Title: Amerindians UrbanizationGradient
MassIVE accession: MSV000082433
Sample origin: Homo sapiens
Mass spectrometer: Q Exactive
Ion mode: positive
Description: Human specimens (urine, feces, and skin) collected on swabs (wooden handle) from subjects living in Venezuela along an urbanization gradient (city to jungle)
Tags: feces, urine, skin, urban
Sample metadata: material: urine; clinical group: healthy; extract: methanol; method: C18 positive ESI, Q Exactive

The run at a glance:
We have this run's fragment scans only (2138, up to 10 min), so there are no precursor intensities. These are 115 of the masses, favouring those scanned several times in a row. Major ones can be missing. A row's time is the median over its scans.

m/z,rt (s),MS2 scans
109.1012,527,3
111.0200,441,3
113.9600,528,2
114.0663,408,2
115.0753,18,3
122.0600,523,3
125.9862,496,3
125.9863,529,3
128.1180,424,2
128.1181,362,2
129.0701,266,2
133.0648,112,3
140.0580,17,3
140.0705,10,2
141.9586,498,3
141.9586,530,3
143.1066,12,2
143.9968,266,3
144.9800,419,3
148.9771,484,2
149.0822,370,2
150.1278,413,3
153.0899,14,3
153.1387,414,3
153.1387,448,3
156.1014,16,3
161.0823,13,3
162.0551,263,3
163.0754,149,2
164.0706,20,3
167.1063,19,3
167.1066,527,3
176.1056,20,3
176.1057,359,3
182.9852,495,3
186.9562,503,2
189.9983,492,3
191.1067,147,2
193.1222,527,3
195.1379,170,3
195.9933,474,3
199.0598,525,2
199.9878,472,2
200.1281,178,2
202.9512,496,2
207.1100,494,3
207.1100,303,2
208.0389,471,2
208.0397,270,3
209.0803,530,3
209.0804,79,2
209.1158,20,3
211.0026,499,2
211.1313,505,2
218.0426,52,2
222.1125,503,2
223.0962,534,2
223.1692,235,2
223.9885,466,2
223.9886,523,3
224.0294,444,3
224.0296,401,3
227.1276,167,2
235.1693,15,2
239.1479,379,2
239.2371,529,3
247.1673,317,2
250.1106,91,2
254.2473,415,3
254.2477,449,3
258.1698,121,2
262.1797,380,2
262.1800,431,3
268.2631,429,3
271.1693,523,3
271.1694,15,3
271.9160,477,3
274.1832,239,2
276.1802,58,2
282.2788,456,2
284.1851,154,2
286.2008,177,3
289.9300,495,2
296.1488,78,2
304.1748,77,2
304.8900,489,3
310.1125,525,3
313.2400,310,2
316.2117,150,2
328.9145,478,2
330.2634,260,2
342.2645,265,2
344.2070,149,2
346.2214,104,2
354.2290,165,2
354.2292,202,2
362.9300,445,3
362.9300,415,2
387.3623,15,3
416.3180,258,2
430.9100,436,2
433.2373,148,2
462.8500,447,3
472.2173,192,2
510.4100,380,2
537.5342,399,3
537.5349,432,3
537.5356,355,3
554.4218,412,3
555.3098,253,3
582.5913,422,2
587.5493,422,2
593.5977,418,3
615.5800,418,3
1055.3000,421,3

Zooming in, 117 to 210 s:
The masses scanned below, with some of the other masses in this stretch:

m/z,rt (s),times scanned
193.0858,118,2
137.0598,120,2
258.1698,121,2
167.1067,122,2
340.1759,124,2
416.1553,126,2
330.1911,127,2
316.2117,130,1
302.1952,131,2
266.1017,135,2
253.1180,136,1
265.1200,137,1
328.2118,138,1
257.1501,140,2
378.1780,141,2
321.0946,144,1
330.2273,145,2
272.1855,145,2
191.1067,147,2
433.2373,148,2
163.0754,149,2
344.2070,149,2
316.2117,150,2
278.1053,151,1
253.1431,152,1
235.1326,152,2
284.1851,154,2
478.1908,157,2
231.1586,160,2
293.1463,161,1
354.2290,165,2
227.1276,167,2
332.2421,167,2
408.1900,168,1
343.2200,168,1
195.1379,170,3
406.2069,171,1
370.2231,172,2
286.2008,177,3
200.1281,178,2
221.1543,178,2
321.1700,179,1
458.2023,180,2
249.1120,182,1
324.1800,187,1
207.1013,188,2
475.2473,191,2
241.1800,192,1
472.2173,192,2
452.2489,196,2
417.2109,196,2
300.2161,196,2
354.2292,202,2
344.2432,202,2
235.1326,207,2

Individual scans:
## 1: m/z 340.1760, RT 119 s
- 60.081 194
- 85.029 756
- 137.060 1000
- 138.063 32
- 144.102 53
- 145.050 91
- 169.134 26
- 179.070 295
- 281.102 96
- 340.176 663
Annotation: Likely formula C17H25NO6 ([M+H]+, ion C17H26NO6+). Confidence 0.86. Likely class: Fatty Acyls.
Fragment ions:
- 340.176 = precursor
- 281.102 = C14H17O6+ (loss of C3H9N)
- 179.070 = C10H11O3+ (loss of C7H15NO3)
- 145.050 = C6H9O4+ (loss of C11H17NO2)
- 144.102 = C7H14NO2+ (loss of C10H12O4)
- 137.060 = C8H9O2+
- 85.029 = C4H5O2+
- 60.081 = C3H10N+
Candidates for C17H25NO6 [M+H]+, with the chance of each:
- COc1cc(CCC(=O)OC(CC(=O)[O-])C[N+](C)(C)C)ccc1O (in silico) 0.16
- not listed 0.84

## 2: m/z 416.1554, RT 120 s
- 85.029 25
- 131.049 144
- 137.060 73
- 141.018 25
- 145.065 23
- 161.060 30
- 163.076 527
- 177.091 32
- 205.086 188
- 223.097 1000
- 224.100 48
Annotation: Likely formula C18H22O10 ([M+NH4]+, ion C18H26NO10+). Confidence 0.99. Likely class: Organooxygen compounds.
Fragment ions:
- 223.097 = C12H15O4+ (loss of C6H11NO6)
- 205.086 = C12H13O3+
- 163.076 = C10H11O2+
- 137.060 = C8H9O2+
- 131.049 = C9H7O+
Candidates for C18H22O10 [M+NH4]+, with the chance of each:
- COc1cc(CC2CCC(=O)O2)ccc1OC1OC(C(=O)O)C(O)C(O)C1O 0.25
- COc1ccc(CC2CCC(=O)O2)cc1OC1OC(C(=O)O)C(O)C(O)C1O 0.07
- not listed 0.68

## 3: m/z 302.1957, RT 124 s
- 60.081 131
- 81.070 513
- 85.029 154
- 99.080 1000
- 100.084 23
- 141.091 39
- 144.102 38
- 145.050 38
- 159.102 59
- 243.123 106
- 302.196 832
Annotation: Likely formula C15H27NO5 ([M+H]+, ion C15H28NO5+). Confidence 0.94.
Fragment ions:
- 302.196 = precursor
- 243.123 = C12H19O5+ (loss of C3H9N)
- 159.102 = C8H15O3+ (loss of C7H13NO2)
- 99.080 = C6H11O+
- 85.029 = C4H5O2+
- 81.070 = C6H9+
- 60.081 = C3H10N+
Candidates for C15H27NO5 [M+H]+, with the chance of each:
- CC1CCCC(CC(=O)OC(CC(=O)[O-])C[N+](C)(C)C)O1 (in silico) 0.12
- CCC1CCC(CC(=O)OC(CC(=O)[O-])C[N+](C)(C)C)O1 (in silico) 0.03
- not listed 0.85

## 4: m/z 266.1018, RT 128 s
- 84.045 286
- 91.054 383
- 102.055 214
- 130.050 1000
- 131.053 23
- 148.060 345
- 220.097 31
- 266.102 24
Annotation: Putatively N-Phenylacetylglutamic acid (C13H15NO5, [M+H]+): O=C(O)CCC(NC(=O)Cc1ccccc1)C(=O)O. Compound class: Organic acids and derivatives > Carboxylic acids and derivatives.
Fragment ions:
- 266.102 = precursor
- 220.097 = C12H14NO3+ (loss of CH2O2)
- 148.060 = C5H10NO4+ (*NC(CCC(=O)O)C(=O)O)
- 130.050 = C5H8NO3+ (loss of C8H8O2)
- 102.055 = C4H8NO2+ (loss of C9H8O3)
- 91.054 = C7H7+ benzyl/tropylium
- 84.045 = C4H6NO+ (loss of C9H10O4)

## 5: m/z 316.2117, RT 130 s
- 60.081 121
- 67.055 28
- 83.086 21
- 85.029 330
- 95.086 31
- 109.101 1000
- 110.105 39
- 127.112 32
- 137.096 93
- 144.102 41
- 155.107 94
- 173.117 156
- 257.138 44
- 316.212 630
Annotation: Tentatively the lipid CAR 9:1;O (C16H29NO5, [M+H]+). Confidence 0.69.
Fragment ions:
- 316.212 = precursor
- 257.138 = C13H21O5+ (loss of C3H9N)
- 173.117 = C9H17O3+ (loss of C7H13NO2)
- 155.107 = C9H15O2+ (loss of C7H15NO3)
- 144.102 = C7H14NO2+ (loss of C9H16O3)
- 137.096 = C9H13O+ (loss of C7H17NO4)
- 109.101 = C8H13+
- 85.029 = C4H5O2+
- 60.081 = C3H10N+

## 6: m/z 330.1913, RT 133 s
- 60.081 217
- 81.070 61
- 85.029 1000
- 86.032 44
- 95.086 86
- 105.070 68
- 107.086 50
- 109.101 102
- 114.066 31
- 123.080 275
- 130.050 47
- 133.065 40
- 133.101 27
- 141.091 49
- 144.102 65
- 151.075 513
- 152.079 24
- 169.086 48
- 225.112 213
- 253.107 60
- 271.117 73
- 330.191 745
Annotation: [M+H]+ of CAR 9:2;O2, C16H27NO6 (rule-based lipid annotation). The places of the oxygens and of any double bond are not determined.
Fragment ions:
- 330.191 = precursor
- 271.117 = C13H19O6+ (loss of C3H9N)
- 253.107 = C13H17O5+
- 225.112 = C12H17O4+ (loss of C4H11NO2)
- 169.086 = C9H13O3+ (loss of C7H15NO3)
- 151.075 = C9H11O2+ (loss of C7H17NO4)
- 144.102 = C7H14NO2+ (loss of C9H14O4)
- 141.091 = C8H13O2+ (loss of C8H15NO4)
- 133.065 = C9H9O+
- 130.050 = C5H8NO3+
- 123.080 = C8H11O+
- 109.101 = C8H13+
- 107.086 = C8H11+
- 105.070 = C8H9+
- 95.086 = C7H11+
- 85.029 = C4H5O2+
- 81.070 = C6H9+
- 60.081 = C3H10N+

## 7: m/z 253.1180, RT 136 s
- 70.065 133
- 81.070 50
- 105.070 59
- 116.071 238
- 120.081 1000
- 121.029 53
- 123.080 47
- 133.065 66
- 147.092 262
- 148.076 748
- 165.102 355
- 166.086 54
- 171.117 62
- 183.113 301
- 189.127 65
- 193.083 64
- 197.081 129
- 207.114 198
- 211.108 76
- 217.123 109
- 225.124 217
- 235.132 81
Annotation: Likely formula C12H16N2O4 ([M+H]+, ion C12H17N2O4+). Confidence 0.71. Likely class: Carboxylic acids and derivatives.
Fragment ions:
- 225.124 = C11H17N2O3+ (loss of CO)
- 211.108 = C10H15N2O3+ (loss of C2H2O)
- 207.114 = C11H15N2O2+ (loss of CH2O2)
- 197.081 = C10H13O4+ (loss of C2H4N2)
- 183.113 = C9H15N2O2+ (loss of C3H2O2)
- 166.086 = C9H12NO2+ (loss of C3H5NO2)
- 165.102 = C9H13N2O+ (loss of C3H4O3)
- 148.076 = C9H10NO+ (loss of C3H7NO3)
- 147.092 = C9H11N2+ (loss of C3H6O4)
- 133.065 = C9H9O+ (loss of C3H8N2O3)
- 123.080 = C8H11O+ (loss of C4H6N2O3)
- 121.029 = C7H5O2+ (loss of C5H12N2O2)
- 120.081 = C8H10N+ (loss of C4H7NO4)
- 116.071 = C5H10NO2+ (loss of C7H7NO2)
- 105.070 = C8H9+ (loss of C4H8N2O4)
- 81.070 = C6H9+ (loss of C6H8N2O4)
- 70.065 = C4H8N+ (loss of C8H9NO4)
Candidates for C12H16N2O4 [M+H]+, with the chance of each:
- CC(=O)NC(CCCn1cccc1C=O)C(=O)O (in silico) 0.17
- not listed 0.83

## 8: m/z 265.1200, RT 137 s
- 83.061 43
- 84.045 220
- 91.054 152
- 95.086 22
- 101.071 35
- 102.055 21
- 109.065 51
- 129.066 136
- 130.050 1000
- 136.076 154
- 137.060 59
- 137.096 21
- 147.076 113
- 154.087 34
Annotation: Putatively Phenylacetylglutamine (C13H16N2O4, [M+H]+): NC(=O)CCC(NC(=O)Cc1ccccc1)C(=O)O. Compound class: Organic acids and derivatives / Carboxylic acids and derivatives.
Fragment ions:
- 147.076 = C5H11N2O3+ (*NC(CCC(N)=O)C(=O)O)
- 136.076 = C8H10NO+ (*NC(=O)Cc1ccccc1)
- 130.050 = C5H8NO3+ (*C(CCC(N)=O)C(=O)O)
- 129.066 = C5H9N2O2+ (loss of C8H8O2)
- 102.055 = C4H8NO2+ (loss of C9H9NO2)
- 101.071 = C4H9N2O+ (loss of C9H8O3)
- 91.054 = C7H7+ benzyl/tropylium
- 84.045 = C4H6NO+ (loss of C9H11NO3)
- 83.061 = C4H7N2+ (loss of C9H10O4)

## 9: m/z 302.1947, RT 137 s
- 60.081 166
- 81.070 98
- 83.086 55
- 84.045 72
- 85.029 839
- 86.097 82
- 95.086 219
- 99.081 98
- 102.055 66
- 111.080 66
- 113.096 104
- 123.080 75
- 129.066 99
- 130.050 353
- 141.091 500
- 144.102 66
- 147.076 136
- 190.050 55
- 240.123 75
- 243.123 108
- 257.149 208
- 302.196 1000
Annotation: CAR 8:1;O, C15H27NO5, [M+H]+; acylcarnitine by its class-specific fragments. The places of the oxygens and of any double bond are not determined.
Fragment ions:
- 302.196 = precursor
- 243.123 = C12H19O5+ (loss of C3H9N)
- 240.123 = C12H18NO4+
- 144.102 = C7H14NO2+ (loss of C8H14O3)
- 141.091 = C8H13O2+ (loss of C7H15NO3)
- 130.050 = C5H8NO3+ (loss of C10H20O2)
- 123.080 = C8H11O+ (loss of C7H17NO4)
- 113.096 = C7H13O+ (loss of C8H15NO4)
- 111.080 = C7H11O+ (loss of C8H17NO4)
- 102.055 = C4H8NO2+
- 99.081 = C6H11O+
- 95.086 = C7H11+
- 86.097 = C5H12N+
- 85.029 = C4H5O2+
- 84.045 = C4H6NO+
- 83.086 = C6H11+
- 81.070 = C6H9+
- 60.081 = C3H10N+

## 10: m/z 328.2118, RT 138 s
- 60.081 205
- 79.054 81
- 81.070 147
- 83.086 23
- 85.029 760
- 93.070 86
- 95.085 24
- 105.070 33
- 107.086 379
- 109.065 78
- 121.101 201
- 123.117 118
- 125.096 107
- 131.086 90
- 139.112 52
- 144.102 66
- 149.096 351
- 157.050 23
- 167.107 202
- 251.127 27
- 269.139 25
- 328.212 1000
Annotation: acylcarnitine; CAR 10:2;O; C17H29NO5; [M+H]+.
Fragment ions:
- 328.212 = precursor
- 167.107 = C10H15O2+ (loss of C7H15NO3)
- 149.096 = C10H13O+ (loss of C7H17NO4)
- 144.102 = C7H14NO2+ (loss of C10H16O3)
- 139.112 = C9H15O+ (loss of C8H15NO4)
- 131.086 = C10H11+
- 125.096 = C8H13O+
- 123.117 = C9H15+
- 121.101 = C9H13+
- 109.065 = C7H9O+
- 107.086 = C8H11+
- 105.070 = C8H9+
- 93.070 = C7H9+
- 85.029 = C4H5O2+
- 81.070 = C6H9+
- 79.054 = C6H7+
- 60.081 = C3H10N+

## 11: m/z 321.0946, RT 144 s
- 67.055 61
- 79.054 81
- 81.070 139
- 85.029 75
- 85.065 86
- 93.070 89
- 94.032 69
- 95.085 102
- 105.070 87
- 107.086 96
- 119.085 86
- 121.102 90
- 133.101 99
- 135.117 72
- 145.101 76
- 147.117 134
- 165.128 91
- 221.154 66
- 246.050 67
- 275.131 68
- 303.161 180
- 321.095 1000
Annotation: Tentative composition C14H18NaO7+. Confidence 0.61.
Fragment ions:
- 321.095 = precursor
- 246.050 = C11H11NaO5+•
- 165.128 = C11H17O+ (loss of C3HNaO6)
- 147.117 = C11H15+ (loss of C3H3NaO7)
- 145.101 = C11H13+ (loss of C3H5NaO7)
- 135.117 = C10H15+ (loss of C4H3NaO7)
- 133.101 = C10H13+ (loss of C4H5NaO7)
- 121.102 = C9H13+ (loss of C5H5NaO7)
- 119.085 = C9H11+
- 107.086 = C8H11+
- 105.070 = C8H9+
- 95.085 = C7H11+
- 93.070 = C7H9+
- 85.065 = C5H9O+
- 85.029 = C4H5O2+
- 81.070 = C6H9+
- 79.054 = C6H7+
- 67.055 = C5H7+

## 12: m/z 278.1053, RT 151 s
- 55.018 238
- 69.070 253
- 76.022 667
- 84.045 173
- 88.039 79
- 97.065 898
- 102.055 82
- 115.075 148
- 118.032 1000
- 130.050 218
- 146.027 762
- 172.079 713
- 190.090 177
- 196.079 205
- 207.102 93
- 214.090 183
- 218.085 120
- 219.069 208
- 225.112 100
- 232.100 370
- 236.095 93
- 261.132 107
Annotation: Likely formula C11H19NO5S ([M+H]+, ion C11H20NO5S+). Confidence 1.00. Likely class: Carboxylic acids and derivatives.
Fragment ions:
- 236.095 = C9H18NO4S+ (loss of C2H2O)
- 232.100 = C10H18NO3S+ (loss of CH2O2)
- 219.069 = C9H15O4S+ (loss of C2H5NO)
- 218.085 = C9H16NO3S+ (loss of C2H4O2)
- 214.090 = C10H16NO2S+ (loss of CH2O2 + H2O)
- 196.079 = C10H14NOS+
- 190.090 = C8H16NO2S+ (loss of C3H4O3)
- 172.079 = C8H14NOS+ (loss of C3H6O4)
- 146.027 = C5H8NO2S+ (loss of C6H12O3)
- 130.050 = C5H8NO3+ (loss of C6H12O2S)
- 118.032 = C4H8NOS+ (loss of C7H12O4)
- 115.075 = C6H11O2+ (loss of C5H9NO3S)
- 102.055 = C4H8NO2+ (loss of C7H12O3S)
- 97.065 = C6H9O+ (loss of C5H11NO4S)
- 88.039 = C3H6NO2+ (loss of C8H14O3S)
- 84.045 = C4H6NO+ (loss of C7H14O4S)
- 76.022 = C2H6NS+
- 69.070 = C5H9+
- 55.018 = C3H3O+
Candidates for C11H19NO5S [M+H]+, with the chance of each:
- 6-(2-acetamido-2-carboxyethyl)sulfanylhexanoic acid, CC(=O)NC(CSCCCCCC(=O)O)C(=O)O 0.12
- CCCC(CC(=O)O)SCC(NC(C)=O)C(=O)O (in silico) 0.12
- not listed 0.76

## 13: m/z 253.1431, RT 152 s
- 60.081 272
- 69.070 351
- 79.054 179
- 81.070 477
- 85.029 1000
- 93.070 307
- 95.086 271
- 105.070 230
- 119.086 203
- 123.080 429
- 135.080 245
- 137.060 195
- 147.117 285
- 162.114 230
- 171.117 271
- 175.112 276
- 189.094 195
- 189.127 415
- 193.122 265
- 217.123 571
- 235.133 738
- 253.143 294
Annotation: Composition C14H21O4+; not identified further. Confidence 1.00.
Fragment ions:
- 253.143 = precursor
- 235.133 = C14H19O3+ (loss of H2O)
- 217.123 = C14H17O2+ (loss of 2 H2O)
- 193.122 = C12H17O2+ (loss of C2H4O2)
- 189.127 = C13H17O+ (loss of CH2O2 + H2O)
- 175.112 = C12H15O+ (loss of C2H6O3)
- 171.117 = C13H15+
- 147.117 = C11H15+ (loss of C3H6O4)
- 137.060 = C8H9O2+ (loss of C6H12O2)
- 135.080 = C9H11O+ (loss of C5H10O3)
- 123.080 = C8H11O+ (loss of C6H10O3)
- 119.086 = C9H11+ (loss of C5H10O4)
- 105.070 = C8H9+ (loss of C6H12O4)
- 95.086 = C7H11+ (loss of C7H10O4)
- 93.070 = C7H9+ (loss of C7H12O4)
- 85.029 = C4H5O2+ (loss of C10H16O2)
- 81.070 = C6H9+ (loss of C8H12O4)
- 79.054 = C6H7+ (loss of C8H14O4)
- 69.070 = C5H9+ (loss of C9H12O4)

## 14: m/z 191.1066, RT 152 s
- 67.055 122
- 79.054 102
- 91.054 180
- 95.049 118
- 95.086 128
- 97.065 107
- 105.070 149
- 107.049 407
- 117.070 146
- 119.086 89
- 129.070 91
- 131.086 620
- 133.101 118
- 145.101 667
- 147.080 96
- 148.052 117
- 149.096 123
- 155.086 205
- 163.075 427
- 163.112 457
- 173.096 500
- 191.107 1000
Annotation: Composition C12H15O2+; not identified further. Possibly formed in the source. Confidence 1.00.
Fragment ions:
- 191.107 = precursor
- 173.096 = C12H13O+ (loss of H2O)
- 163.112 = C11H15O+ (loss of CO)
- 163.075 = C10H11O2+ (loss of C2H4)
- 155.086 = C12H11+ (loss of 2 H2O)
- 149.096 = C10H13O+ (loss of C2H2O)
- 148.052 = C9H8O2+•
- 147.080 = C10H11O+ (loss of C2H4O)
- 145.101 = C11H13+ (loss of CH2O2)
- 133.101 = C10H13+ (loss of C2H2O2)
- 131.086 = C10H11+ (loss of C2H4O2)
- 129.070 = C10H9+ (loss of C2H6O2)
- 119.086 = C9H11+ (loss of C3H4O2)
- 117.070 = C9H9+ (loss of C3H6O2)
- 107.049 = C7H7O+ (loss of C5H8O)
- 105.070 = C8H9+ (loss of C4H6O2)
- 97.065 = C6H9O+ (loss of C6H6O)
- 95.086 = C7H11+ (loss of C5H4O2)
- 95.049 = C6H7O+ (loss of C6H8O)
- 91.054 = C7H7+ (loss of C5H8O2)
- 79.054 = C6H7+ (loss of C6H8O2)
- 67.055 = C5H7+ (loss of C7H8O2)

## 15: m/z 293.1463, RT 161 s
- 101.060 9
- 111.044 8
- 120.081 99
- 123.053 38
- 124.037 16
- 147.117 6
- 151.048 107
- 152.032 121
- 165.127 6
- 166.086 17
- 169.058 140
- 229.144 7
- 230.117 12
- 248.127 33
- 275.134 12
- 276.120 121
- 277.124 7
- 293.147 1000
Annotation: Tentatively the lipid FA 8:1 amide of glutamine (C13H22N2O4, [M+Na]+). Confidence 0.56.
Fragment ions:
- 293.147 = precursor
- 276.120 = C13H19NNaO4+ (loss of NH3)
- 248.127 = C12H19NNaO3+ (loss of CH3NO)
- 229.144 = C12H21O4+ (loss of CHN2Na)
- 169.058 = C5H10N2NaO3+ (loss of C8H12O)
- 166.086 = C9H12NO2+ (loss of C4H10NNaO2)
- 165.127 = C11H17O+ (loss of C2H5N2NaO3)
- 152.032 = C5H7NNaO3+ (loss of C8H15NO)
- 151.048 = C5H8N2NaO2+ (loss of C8H14O2)
- 147.117 = C11H15+ (loss of C2H7N2NaO4)
- 124.037 = C4H7NNaO2+ (loss of C9H15NO2)
- 123.053 = C4H8N2NaO+ (loss of C9H14O3)
- 120.081 = C8H10N+ (loss of C5H12NNaO4)
- 111.044 = C6H7O2+ (loss of C7H15N2NaO2)
- 101.060 = C5H9O2+ (loss of C8H13N2NaO2)

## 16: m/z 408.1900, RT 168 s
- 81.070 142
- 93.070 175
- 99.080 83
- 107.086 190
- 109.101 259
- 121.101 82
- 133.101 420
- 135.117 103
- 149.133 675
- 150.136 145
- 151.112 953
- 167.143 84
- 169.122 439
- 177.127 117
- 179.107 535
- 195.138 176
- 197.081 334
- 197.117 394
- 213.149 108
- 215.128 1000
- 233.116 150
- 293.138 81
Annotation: By mass alone: 149.133 C11H17+, 135.117 C10H15+, 133.101 C10H13+, 121.101 C9H13+, 109.101 C8H13+, 107.086 C8H11+, 93.070 C7H9+, 81.070 C6H9+.

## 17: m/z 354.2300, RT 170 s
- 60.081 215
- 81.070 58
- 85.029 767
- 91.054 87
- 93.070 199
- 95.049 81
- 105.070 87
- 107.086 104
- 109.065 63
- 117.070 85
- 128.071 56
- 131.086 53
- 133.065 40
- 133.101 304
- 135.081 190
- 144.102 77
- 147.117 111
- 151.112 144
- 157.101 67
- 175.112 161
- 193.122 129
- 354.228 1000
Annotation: Tentatively the lipid CAR 12:3;O (C19H31NO5, [M+H]+). Confidence 0.68.
Fragment ions:
- 354.228 = precursor
- 193.122 = C12H17O2+ (loss of C7H15NO3)
- 175.112 = C12H15O+ (loss of C7H17NO4)
- 157.101 = C12H13+
- 151.112 = C10H15O+
- 147.117 = C11H15+
- 144.102 = C7H14NO2+
- 135.081 = C9H11O+
- 133.101 = C10H13+
- 133.065 = C9H9O+
- 131.086 = C10H11+
- 128.071 = C6H10NO2+
- 117.070 = C9H9+
- 109.065 = C7H9O+
- 107.086 = C8H11+
- 105.070 = C8H9+
- 95.049 = C6H7O+
- 93.070 = C7H9+
- 91.054 = C7H7+
- 85.029 = C4H5O2+
- 81.070 = C6H9+
- 60.081 = C3H10N+

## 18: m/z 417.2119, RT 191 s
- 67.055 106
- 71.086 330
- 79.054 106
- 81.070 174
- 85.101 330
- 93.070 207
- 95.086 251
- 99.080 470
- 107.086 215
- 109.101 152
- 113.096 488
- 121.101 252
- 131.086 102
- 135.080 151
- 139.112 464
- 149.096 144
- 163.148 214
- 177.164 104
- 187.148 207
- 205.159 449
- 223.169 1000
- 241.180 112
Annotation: Likely formula C20H32O9 ([M+H]+, ion C20H33O9+). Confidence 0.79.
Fragment ions:
- 241.180 = C14H25O3+ (loss of C6H8O6)
- 223.169 = C14H23O2+ (loss of C6H10O7)
- 205.159 = C14H21O+
- 187.148 = C14H19+
- 177.164 = C13H21+
- 163.148 = C12H19+
- 149.096 = C10H13O+
- 139.112 = C9H15O+
- 135.080 = C9H11O+
- 131.086 = C10H11+
- 121.101 = C9H13+
- 113.096 = C7H13O+
- 109.101 = C8H13+
- 107.086 = C8H11+
- 99.080 = C6H11O+
- 95.086 = C7H11+
- 93.070 = C7H9+
- 85.101 = C6H13+
- 81.070 = C6H9+
- 79.054 = C6H7+
- 71.086 = C5H11+
- 67.055 = C5H7+

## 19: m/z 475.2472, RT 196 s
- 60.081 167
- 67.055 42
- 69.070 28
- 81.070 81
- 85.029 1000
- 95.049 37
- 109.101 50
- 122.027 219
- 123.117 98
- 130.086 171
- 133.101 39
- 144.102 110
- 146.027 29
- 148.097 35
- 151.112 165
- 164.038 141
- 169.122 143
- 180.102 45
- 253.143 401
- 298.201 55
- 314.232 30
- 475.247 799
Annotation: Likely formula C22H38N2O7S ([M+H]+, ion C22H39N2O7S+). Confidence 0.79.
Fragment ions:
- 475.247 = precursor
- 298.201 = C16H28NO4+ (loss of C6H11NO3S)
- 253.143 = C14H21O4+
- 180.102 = C10H14NO2+
- 169.122 = C10H17O2+
- 164.038 = C5H10NO3S+
- 151.112 = C10H15O+
- 144.102 = C7H14NO2+
- 130.086 = C6H12NO2+
- 123.117 = C9H15+
- 122.027 = C3H8NO2S+
- 109.101 = C8H13+
- 85.029 = C4H5O2+
- 81.070 = C6H9+
- 67.055 = C5H7+
- 60.081 = C3H10N+
Candidates for C22H38N2O7S [M+H]+, with the chance of each:
- CCCCCC=CC(CC(=O)OC(CC(=O)[O-])C[N+](C)(C)C)SCC(NC(C)=O)C(=O)O (in silico) 0.15
- not listed 0.85

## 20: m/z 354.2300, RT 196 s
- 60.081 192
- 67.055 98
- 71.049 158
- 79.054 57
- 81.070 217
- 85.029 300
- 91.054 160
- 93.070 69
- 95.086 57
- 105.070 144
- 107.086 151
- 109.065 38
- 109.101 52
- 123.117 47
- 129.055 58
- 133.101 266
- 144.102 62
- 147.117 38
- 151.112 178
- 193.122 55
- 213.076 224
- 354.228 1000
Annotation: Likely formula C19H31NO5 ([M+H]+, ion C19H32NO5+). Confidence 0.87. Likely class: Fatty Acyls.
Fragment ions:
- 354.228 = precursor
- 213.076 = C10H13O5+ (loss of C9H19N)
- 193.122 = C12H17O2+ (loss of C7H15NO3)
- 151.112 = C10H15O+
- 147.117 = C11H15+
- 144.102 = C7H14NO2+
- 133.101 = C10H13+
- 129.055 = C6H9O3+
- 123.117 = C9H15+
- 109.101 = C8H13+
- 109.065 = C7H9O+
- 107.086 = C8H11+
- 105.070 = C8H9+
- 95.086 = C7H11+
- 93.070 = C7H9+
- 91.054 = C7H7+
- 85.029 = C4H5O2+
- 81.070 = C6H9+
- 79.054 = C6H7+
- 71.049 = C4H7O+
- 67.055 = C5H7+
- 60.081 = C3H10N+
Candidates for C19H31NO5 [M+H]+, with the chance of each:
- CCC=CCC1C(=O)CCC1CC(=O)OC(CC(=O)[O-])C[N+](C)(C)C (in silico) 0.13
- not listed 0.87

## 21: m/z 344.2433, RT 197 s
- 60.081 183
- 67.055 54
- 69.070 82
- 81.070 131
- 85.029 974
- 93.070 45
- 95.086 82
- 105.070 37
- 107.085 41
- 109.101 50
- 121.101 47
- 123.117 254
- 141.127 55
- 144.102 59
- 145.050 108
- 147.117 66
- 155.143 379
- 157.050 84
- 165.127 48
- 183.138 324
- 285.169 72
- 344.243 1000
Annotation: CAR 11:1;O, C18H33NO5, [M+H]+; acylcarnitine by its class-specific fragments.
Fragment ions:
- 344.243 = precursor
- 285.169 = C15H25O5+ (loss of C3H9N)
- 183.138 = C11H19O2+ (loss of C7H15NO3)
- 165.127 = C11H17O+ (loss of C7H17NO4)
- 157.050 = C7H9O4+ (loss of C11H25NO)
- 155.143 = C10H19O+ (loss of C8H15NO4)
- 147.117 = C11H15+
- 145.050 = C6H9O4+ (loss of C12H25NO)
- 144.102 = C7H14NO2+
- 141.127 = C9H17O+
- 123.117 = C9H15+
- 121.101 = C9H13+
- 109.101 = C8H13+
- 107.085 = C8H11+
- 95.086 = C7H11+
- 93.070 = C7H9+
- 85.029 = C4H5O2+
- 81.070 = C6H9+
- 69.070 = C5H9+
- 67.055 = C5H7+
- 60.081 = C3H10N+

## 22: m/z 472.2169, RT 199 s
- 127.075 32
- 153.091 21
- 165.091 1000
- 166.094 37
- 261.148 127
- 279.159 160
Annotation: [M+NH4]+ of C22H30O10; probably alpha-CEHC glucuronide, Cc1c(C)c2c(c(C)c1OC1OC(C(=O)O)C(O)C(O)C1O)CCC(C)(CCC(=O)O)O2 or a near isomer. Confidence 0.86. Likely class: Organooxygen compounds.
Fragment ions:
- 279.159 = C16H23O4+ (loss of C6H11NO6)
- 261.148 = C16H21O3+
- 165.091 = C10H13O2+
Candidates for C22H30O10 [M+NH4]+, with the chance of each:
- alpha-CEHC glucuronide, Cc1c(C)c2c(c(C)c1OC1OC(C(=O)O)C(O)C(O)C1O)CCC(C)(CCC(=O)O)O2 0.36
- not listed 0.64

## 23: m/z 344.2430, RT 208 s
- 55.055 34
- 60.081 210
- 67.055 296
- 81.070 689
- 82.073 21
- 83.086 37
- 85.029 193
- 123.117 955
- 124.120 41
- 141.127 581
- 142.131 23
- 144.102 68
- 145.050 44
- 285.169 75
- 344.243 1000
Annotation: Likely formula C18H33NO5 ([M+H]+, ion C18H34NO5+). Confidence 0.86.
Fragment ions:
- 344.243 = precursor
- 285.169 = C15H25O5+ (loss of C3H9N)
- 145.050 = C6H9O4+ (loss of C12H25NO)
- 144.102 = C7H14NO2+
- 141.127 = C9H17O+
- 123.117 = C9H15+
- 85.029 = C4H5O2+
- 81.070 = C6H9+
- 67.055 = C5H7+
- 60.081 = C3H10N+

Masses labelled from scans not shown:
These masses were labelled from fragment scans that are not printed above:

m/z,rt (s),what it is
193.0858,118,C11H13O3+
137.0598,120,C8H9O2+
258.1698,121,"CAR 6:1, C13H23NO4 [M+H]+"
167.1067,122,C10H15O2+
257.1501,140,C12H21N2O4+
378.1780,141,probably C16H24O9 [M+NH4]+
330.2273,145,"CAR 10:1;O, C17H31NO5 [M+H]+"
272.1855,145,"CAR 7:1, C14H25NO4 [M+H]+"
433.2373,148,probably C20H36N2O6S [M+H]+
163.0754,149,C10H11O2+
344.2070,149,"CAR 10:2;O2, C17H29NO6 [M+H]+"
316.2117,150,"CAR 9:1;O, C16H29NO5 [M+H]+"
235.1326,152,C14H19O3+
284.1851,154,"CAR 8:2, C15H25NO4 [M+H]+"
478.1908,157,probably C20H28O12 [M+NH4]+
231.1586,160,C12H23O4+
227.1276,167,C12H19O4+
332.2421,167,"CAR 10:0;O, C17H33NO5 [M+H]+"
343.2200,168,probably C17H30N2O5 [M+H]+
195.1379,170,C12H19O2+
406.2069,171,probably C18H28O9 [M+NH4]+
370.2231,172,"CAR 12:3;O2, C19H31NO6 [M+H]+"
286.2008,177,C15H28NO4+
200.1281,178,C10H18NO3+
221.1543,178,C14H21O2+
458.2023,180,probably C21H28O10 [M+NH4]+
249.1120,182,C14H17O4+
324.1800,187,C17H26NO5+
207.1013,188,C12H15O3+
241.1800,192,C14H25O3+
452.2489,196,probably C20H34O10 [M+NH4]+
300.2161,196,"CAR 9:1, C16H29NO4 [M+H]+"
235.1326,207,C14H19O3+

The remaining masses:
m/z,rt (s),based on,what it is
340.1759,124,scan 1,probably C17H25NO6 [M+H]+
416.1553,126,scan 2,probably C18H22O10 [M+NH4]+
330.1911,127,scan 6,"CAR 9:2;O2, C16H27NO6 [M+H]+"
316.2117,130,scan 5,"tentatively CAR 9:1;O, C16H29NO5 [M+H]+"
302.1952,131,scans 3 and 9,"CAR 8:1;O, C15H27NO5 [M+H]+"
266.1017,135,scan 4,"putatively N-Phenylacetylglutamic acid, C13H15NO5 [M+H]+"
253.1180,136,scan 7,probably C12H16N2O4 [M+H]+
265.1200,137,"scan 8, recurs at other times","putatively Phenylacetylglutamine, C13H16N2O4 [M+H]+ (perhaps background, or a peak's tail)"
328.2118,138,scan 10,"CAR 10:2;O, C17H29NO5 [M+H]+"
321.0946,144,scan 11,tentatively C14H18NaO7+
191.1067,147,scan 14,C12H15O2+
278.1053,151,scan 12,probably C11H19NO5S [M+H]+
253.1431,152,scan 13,C14H21O4+
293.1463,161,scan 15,"tentatively FA 8:1 amide of glutamine, C13H22N2O4 [M+Na]+"
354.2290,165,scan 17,"tentatively CAR 12:3;O, C19H31NO5 [M+H]+"
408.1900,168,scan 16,unknown
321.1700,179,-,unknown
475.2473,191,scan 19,probably C22H38N2O7S [M+H]+
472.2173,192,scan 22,"likely alpha-CEHC glucuronide or an isomer, C22H30O10 [M+NH4]+"
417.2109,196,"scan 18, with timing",probably [M+H-H2O]+ of the molecule that gives 452.2489 (C20H34O10)
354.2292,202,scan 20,probably C19H31NO5 [M+H]+
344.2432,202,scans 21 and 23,"CAR 11:1;O, C18H33NO5 [M+H]+"

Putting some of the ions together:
- At 196 s, 2 masses probably come from one molecule, C20H34O10: 452.2489 [M+NH4]+ and 417.2109 [M+H-H2O]+.